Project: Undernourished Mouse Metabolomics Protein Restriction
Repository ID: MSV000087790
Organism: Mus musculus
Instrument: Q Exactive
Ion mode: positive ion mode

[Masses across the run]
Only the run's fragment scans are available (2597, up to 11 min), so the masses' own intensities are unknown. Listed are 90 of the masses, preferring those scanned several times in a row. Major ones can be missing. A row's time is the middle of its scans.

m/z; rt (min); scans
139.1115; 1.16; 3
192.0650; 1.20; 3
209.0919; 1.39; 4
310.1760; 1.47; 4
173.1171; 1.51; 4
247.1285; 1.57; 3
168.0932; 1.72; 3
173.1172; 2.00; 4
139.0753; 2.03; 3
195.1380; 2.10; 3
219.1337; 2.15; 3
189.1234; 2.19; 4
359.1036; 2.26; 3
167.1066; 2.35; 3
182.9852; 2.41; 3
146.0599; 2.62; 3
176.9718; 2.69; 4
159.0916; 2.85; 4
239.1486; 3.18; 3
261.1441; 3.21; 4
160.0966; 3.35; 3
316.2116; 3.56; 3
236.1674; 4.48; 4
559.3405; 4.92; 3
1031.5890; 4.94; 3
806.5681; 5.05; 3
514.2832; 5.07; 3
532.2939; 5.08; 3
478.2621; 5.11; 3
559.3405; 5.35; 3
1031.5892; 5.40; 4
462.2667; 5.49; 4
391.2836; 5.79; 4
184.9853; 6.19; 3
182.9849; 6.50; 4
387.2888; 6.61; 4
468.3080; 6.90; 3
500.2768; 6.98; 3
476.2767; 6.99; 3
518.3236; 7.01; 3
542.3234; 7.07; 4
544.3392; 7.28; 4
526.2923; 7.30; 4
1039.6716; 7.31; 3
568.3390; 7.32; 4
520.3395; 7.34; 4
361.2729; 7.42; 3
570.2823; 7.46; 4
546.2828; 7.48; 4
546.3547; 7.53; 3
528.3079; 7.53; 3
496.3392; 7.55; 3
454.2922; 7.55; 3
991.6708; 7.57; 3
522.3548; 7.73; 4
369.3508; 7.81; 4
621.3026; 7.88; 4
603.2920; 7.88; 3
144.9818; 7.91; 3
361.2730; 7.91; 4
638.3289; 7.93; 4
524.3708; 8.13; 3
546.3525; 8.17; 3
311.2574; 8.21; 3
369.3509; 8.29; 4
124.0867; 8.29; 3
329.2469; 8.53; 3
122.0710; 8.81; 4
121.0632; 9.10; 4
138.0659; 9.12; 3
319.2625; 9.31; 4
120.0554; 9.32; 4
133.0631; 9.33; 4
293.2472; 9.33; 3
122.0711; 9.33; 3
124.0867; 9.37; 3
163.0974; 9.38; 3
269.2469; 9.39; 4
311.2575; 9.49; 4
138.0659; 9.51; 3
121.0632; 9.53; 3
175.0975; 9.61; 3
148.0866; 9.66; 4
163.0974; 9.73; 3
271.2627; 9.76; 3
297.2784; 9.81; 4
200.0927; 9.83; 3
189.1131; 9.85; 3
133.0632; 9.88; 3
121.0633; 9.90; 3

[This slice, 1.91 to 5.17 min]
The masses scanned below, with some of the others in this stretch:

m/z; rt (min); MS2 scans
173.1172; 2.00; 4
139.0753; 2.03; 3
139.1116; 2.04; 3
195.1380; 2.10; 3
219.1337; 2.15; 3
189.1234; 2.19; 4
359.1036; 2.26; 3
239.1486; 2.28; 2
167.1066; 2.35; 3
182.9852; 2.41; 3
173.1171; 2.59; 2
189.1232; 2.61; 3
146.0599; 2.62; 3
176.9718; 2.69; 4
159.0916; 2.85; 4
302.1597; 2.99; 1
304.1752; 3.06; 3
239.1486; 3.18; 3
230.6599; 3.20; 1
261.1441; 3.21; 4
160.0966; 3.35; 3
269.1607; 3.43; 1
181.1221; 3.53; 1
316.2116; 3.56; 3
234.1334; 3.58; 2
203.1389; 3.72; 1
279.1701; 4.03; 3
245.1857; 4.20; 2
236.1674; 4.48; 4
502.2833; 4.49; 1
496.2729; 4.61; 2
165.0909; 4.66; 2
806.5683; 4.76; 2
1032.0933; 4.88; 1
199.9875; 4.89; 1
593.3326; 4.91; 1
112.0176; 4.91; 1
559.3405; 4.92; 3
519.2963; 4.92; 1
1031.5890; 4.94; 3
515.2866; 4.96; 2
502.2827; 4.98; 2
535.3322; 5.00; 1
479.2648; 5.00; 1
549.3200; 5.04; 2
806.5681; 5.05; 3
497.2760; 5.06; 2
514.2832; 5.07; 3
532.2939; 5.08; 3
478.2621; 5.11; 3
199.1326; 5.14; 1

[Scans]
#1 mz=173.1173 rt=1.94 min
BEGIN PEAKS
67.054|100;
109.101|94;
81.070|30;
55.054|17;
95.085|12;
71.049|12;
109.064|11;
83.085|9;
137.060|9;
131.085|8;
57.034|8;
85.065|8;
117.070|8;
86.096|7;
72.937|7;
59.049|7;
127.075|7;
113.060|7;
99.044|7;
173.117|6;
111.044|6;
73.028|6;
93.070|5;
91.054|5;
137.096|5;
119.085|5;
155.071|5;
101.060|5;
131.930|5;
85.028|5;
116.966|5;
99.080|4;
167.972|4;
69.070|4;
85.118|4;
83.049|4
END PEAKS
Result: Losses from the precursor: CH2O2 + H2O to 109.101. Likely formula C9H16O3 ([M+H]+, ion C9H17O3+). Estimated probability 0.89.

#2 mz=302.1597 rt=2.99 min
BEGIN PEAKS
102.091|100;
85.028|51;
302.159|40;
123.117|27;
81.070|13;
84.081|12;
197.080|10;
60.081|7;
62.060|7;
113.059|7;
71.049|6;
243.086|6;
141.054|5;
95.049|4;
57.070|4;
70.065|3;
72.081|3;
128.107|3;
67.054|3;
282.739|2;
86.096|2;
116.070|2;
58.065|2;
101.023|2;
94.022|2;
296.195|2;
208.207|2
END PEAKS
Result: Level 3: CAR 7:2;O2 | C14H23NO6 | [M+H]+. The places of the oxygens and of any double bond are not determined.

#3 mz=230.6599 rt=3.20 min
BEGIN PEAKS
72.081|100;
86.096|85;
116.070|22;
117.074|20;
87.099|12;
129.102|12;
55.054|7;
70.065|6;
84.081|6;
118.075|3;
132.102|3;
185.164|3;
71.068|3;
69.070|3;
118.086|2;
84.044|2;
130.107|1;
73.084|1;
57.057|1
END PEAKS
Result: No formula scored well. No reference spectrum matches.

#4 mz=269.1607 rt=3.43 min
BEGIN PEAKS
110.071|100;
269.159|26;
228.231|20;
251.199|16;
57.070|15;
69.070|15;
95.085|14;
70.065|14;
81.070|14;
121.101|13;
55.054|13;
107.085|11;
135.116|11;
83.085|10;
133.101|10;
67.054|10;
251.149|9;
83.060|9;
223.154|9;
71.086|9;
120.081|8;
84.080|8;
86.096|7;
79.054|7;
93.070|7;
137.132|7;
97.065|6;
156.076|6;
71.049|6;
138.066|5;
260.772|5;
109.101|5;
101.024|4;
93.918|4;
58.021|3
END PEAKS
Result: [M+H]+ of C12H20N4O3; a weak lead is Histidinyl-Isoleucine, CCC(C)C(NC(=O)C(N)Cc1c[nH]cn1)C(=O)O or something close to it. Estimated probability 0.60. Likely class: Carboxylic acids and derivatives.
Candidates for C12H20N4O3 [M+H]+, with the chance of each:
- Histidinyl-Isoleucine, CCC(C)C(NC(=O)C(N)Cc1c[nH]cn1)C(=O)O 10%
- Histidinyl-Leucine, CC(C)CC(NC(=O)C(N)Cc1c[nH]cn1)C(=O)O 6%
- other 84%

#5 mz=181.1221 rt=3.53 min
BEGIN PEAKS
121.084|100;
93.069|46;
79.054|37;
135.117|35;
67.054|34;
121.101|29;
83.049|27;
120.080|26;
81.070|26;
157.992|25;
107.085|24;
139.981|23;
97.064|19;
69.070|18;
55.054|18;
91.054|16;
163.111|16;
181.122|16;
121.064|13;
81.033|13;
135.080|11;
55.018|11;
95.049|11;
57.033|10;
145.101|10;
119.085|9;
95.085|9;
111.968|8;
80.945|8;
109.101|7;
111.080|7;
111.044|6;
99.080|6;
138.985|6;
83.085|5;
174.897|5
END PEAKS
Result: Losses from the precursor: H2O to 163.111, CH2O2 to 135.117, C2H6O to 135.080, C2H4O2 to 121.101. Low-mass fragments fit 135.117 C10H15+, 121.101 C9H13+, 93.069 C7H9+, 79.054 C6H7+, 67.054 C5H7+. No formula scored well. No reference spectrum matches.

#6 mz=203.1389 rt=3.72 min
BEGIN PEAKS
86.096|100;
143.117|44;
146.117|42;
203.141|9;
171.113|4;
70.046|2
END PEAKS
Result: Losses from the precursor: C2H4O2 to 143.117. [M+H]+ of C9H18N2O3; a weak lead is methyl (2S)-2-[(2-aminoacetyl)amino]-4-methylpentanoate, COC(=O)C(CC(C)C)NC(=O)CN or something close to it. Estimated probability 0.66. Likely class: Carboxylic acids and derivatives.

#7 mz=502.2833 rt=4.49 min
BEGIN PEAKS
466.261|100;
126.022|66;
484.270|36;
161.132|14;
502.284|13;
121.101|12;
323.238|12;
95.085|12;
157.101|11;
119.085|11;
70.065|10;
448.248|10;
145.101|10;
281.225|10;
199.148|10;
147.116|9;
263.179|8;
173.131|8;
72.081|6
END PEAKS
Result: Losses from the precursor: 2 H2O to 466.261. Likely formula C25H43NO7S ([M+H]+, ion C25H44NO7S+). Estimated probability 0.90. Likely class: Steroids and steroid derivatives.
Candidates for C25H43NO7S [M+H]+, with the chance of each:
- CC(CC(=O)NCCS(=O)(=O)O)C1CCC2C3C(O)C(O)C4CC(O)CCC4(C)C3CCC12C (in silico) 12%
- CC(CC(=O)NCCS(=O)(=O)O)C1CCC2C3C(O)CC4CC(O)CCC4(C)C3CC(O)C12C 6%
- other 82%

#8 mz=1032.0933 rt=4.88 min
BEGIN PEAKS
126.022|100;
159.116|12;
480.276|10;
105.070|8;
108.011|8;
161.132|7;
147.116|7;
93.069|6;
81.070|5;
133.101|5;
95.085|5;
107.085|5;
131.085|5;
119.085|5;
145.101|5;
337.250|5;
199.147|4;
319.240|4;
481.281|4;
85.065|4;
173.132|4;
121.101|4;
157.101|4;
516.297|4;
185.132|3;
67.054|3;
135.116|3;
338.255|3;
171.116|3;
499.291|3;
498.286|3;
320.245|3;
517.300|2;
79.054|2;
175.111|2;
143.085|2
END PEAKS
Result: Low-mass fragments fit 161.132 C12H17+, 159.116 C12H15+, 147.116 C11H15+, 105.070 C8H9+, 93.069 C7H9+. No formula scored well. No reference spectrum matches.

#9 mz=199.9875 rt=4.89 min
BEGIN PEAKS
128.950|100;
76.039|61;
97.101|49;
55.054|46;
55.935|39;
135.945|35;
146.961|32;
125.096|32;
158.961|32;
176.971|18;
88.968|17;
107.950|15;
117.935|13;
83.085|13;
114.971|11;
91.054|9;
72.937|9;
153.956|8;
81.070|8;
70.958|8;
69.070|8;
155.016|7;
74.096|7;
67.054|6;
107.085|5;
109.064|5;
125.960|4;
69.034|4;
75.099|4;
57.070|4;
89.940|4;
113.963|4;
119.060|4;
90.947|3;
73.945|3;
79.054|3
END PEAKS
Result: Reads as iron adduct ion (FeC5H8N2O3+). Estimated probability 0.96.

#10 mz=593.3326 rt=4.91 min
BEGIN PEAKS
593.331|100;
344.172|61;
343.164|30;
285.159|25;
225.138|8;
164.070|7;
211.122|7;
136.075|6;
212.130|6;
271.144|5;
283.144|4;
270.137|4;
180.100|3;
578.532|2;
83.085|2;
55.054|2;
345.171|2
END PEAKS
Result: Likely formula C33H44N4O6 ([M+H]+, ion C33H45N4O6+). Estimated probability 0.73. Likely class: Tetrapyrroles and derivatives.
Candidates for C33H44N4O6 [M+H]+, with the chance of each:
- CCC1=C(C)C(CC2=NC(=Cc3[nH]c(CC4NC(=O)C(C)C4CC)c(C)c3CCC(=O)O)C(CCC(=O)O)=C2C)NC1=O (in silico) 17%
- other 83%

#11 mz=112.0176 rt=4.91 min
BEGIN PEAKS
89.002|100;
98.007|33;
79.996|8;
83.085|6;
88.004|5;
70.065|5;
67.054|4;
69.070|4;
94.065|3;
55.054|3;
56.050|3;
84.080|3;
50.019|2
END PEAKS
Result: No formula scored well. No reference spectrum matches.

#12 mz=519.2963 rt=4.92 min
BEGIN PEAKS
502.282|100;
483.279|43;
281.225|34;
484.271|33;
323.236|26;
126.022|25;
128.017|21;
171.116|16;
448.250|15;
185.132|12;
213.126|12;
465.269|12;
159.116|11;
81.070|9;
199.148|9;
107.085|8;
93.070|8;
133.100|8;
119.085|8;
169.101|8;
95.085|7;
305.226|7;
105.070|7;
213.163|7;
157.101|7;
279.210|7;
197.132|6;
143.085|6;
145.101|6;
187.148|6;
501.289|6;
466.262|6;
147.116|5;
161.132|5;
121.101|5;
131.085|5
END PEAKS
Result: Low-mass fragments fit 171.116 C13H15+, 159.116 C12H15+, 107.085 C8H11+, 93.070 C7H9+, 81.070 C6H9+. No formula scored well. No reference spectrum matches.

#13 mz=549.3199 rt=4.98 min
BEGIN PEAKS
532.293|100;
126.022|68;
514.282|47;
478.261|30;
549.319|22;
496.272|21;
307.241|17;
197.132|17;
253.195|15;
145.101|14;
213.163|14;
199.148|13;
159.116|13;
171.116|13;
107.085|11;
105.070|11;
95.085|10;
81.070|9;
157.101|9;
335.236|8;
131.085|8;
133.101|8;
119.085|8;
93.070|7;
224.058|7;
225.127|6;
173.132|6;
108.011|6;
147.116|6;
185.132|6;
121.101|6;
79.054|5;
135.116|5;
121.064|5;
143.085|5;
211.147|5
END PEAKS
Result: Losses from the precursor: NH3 to 532.293, H2O + NH3 to 514.282. [M+NH4]+ of C26H45NO8S; a weak lead is CC(CC(O)C(=O)NCCS(=O)(=O)O)C1CCC2C3C(O)CC4CC(O)CCC4(C)C3CC(O)C12C or something close to it. Estimated probability 0.51. Likely class: Steroids and steroid derivatives.
Candidates for C26H45NO8S [M+NH4]+, with the chance of each:
- CC(CC(O)C(=O)NCCS(=O)(=O)O)C1CCC2C3C(O)CC4CC(O)CCC4(C)C3CC(O)C12C 25%
- CC(CC(O)C(=O)NCCS(=O)(=O)O)C1CC(O)C2C3C(O)CC4CC(O)CCC4(C)C3CCC12C 7%
- other 68%

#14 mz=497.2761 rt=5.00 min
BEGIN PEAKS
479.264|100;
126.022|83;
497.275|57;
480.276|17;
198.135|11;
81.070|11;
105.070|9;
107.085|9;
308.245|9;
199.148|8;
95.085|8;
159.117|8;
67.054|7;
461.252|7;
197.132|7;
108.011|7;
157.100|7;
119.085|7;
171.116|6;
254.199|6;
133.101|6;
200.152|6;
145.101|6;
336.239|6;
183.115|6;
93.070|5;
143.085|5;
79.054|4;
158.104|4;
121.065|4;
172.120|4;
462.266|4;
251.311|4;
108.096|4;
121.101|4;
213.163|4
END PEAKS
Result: Losses from the precursor: H2O to 479.264. Ion formula probably C26H42NO6S+. What was isolated is the M+1 isotope of that ion.

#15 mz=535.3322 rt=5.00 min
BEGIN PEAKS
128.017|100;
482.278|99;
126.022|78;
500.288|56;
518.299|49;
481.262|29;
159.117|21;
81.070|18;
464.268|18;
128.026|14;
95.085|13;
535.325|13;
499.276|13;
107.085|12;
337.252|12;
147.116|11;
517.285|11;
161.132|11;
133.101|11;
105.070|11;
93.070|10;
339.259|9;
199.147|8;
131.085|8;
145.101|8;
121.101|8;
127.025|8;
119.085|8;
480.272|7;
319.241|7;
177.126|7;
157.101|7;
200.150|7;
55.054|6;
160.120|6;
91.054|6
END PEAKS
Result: Low-mass fragments fit 159.117 C12H15+, 147.116 C11H15+, 107.085 C8H11+, 95.085 C7H11+, 81.070 C6H9+. No formula scored well. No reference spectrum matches.

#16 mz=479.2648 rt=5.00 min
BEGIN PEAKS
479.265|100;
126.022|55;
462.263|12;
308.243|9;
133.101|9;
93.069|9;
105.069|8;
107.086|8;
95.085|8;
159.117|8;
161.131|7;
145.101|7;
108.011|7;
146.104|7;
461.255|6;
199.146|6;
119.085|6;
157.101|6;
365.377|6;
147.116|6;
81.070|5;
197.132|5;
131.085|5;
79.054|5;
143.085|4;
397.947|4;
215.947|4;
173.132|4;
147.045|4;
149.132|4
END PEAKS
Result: Ion formula probably C26H40NO5S+. What was isolated is the M+1 isotope of that ion. Estimated probability 0.86.

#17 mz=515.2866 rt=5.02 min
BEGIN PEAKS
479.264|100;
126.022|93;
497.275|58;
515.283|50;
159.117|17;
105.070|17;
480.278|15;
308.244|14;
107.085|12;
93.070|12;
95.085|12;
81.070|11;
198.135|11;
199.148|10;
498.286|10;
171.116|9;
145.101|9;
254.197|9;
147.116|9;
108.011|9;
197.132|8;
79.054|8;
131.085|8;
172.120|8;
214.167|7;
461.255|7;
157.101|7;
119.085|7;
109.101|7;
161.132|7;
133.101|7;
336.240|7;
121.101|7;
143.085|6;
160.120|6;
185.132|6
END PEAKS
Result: Losses from the precursor: H2O to 497.275, 2 H2O to 479.264. Ion formula probably C26H44NO7S+. What was isolated is the M+1 isotope of that ion.

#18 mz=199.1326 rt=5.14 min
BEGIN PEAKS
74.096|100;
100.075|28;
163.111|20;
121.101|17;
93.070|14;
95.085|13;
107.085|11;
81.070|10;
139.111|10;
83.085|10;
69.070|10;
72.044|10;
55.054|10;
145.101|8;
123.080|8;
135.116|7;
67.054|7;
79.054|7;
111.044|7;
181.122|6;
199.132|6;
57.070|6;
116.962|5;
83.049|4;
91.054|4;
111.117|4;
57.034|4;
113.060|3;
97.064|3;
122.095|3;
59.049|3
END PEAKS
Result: Losses from the precursor: 2 H2O to 163.111. Likely formula C11H18O3 ([M+H]+, ion C11H19O3+). Much of the strong signal is not assigned to this ion.

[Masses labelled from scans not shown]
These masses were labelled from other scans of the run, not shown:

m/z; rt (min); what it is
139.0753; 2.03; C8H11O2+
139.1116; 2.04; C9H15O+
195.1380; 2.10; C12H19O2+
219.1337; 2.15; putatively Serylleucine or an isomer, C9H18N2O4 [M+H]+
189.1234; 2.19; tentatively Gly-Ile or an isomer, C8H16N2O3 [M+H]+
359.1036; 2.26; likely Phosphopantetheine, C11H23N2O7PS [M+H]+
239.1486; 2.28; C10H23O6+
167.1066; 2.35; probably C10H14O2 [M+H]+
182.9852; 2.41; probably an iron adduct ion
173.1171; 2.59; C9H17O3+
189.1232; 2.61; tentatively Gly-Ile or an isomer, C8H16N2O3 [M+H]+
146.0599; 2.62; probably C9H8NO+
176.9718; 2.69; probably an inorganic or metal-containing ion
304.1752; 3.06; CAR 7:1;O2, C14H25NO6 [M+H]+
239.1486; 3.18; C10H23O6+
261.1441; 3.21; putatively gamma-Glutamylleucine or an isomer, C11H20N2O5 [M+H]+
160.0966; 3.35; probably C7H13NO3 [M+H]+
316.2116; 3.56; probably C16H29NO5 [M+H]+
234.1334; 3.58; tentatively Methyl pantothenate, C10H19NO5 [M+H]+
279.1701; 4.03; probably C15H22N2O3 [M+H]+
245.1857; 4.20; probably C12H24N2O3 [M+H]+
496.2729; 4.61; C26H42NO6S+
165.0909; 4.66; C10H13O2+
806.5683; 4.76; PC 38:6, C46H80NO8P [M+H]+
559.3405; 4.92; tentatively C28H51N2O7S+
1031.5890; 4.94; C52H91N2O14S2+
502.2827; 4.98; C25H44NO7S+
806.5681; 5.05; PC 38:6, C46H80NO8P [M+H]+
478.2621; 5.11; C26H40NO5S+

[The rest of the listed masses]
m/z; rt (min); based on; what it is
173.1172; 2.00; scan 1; probably C9H16O3 [M+H]+
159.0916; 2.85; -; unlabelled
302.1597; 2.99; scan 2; CAR 7:2;O2, C14H23NO6 [M+H]+
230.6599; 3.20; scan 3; unlabelled
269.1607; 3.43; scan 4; tentatively Histidinyl-Isoleucine or an isomer, C12H20N4O3 [M+H]+
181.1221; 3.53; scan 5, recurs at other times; unlabelled (perhaps background, or a peak's tail)
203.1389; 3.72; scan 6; tentatively methyl (2S)-2-[(2-aminoacetyl)amino]-4-methylpentanoate or an isomer, C9H18N2O3 [M+H]+
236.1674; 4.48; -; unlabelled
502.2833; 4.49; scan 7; probably C25H43NO7S [M+H]+
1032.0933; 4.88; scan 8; unlabelled
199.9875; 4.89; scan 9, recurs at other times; probably an iron adduct ion (perhaps background, or a peak's tail)
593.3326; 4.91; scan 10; probably C33H44N4O6 [M+H]+
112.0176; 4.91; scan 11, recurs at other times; unlabelled (perhaps background, or a peak's tail)
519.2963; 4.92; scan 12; unlabelled
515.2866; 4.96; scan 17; perhaps an isotope peak of C26H44NO7S+
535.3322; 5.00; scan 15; unlabelled
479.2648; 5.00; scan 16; perhaps an isotope peak of C26H40NO5S+
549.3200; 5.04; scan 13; tentatively CC(CC(O)C(=O)NCCS(=O)(=O)O)C1CCC2C3C(O)CC4CC(O)CCC4(C)C3CC(O)C12C or an isomer, C26H45NO8S [M+NH4]+
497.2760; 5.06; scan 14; perhaps an isotope peak of C26H42NO6S+
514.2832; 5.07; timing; probably [M+H-H2O]+ of the molecule that gives 549.3200 (C26H45NO8S)
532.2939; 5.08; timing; probably [M+H]+ of the molecule that gives 549.3200 (C26H45NO8S)
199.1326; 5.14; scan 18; probably C11H18O3 [M+H]+ (the spectrum may be mixed)

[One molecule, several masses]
- At 5.04 min, 3 masses probably come from one molecule, tentatively CC(CC(O)C(=O)NCCS(=O)(=O)O)C1CCC2C3C(O)CC4CC(O)CCC4(C)C3CC(O)C12C or an isomer (C26H45NO8S): 549.3200 [M+NH4]+, 532.2939 [M+H]+ and 514.2832 [M+H-H2O]+.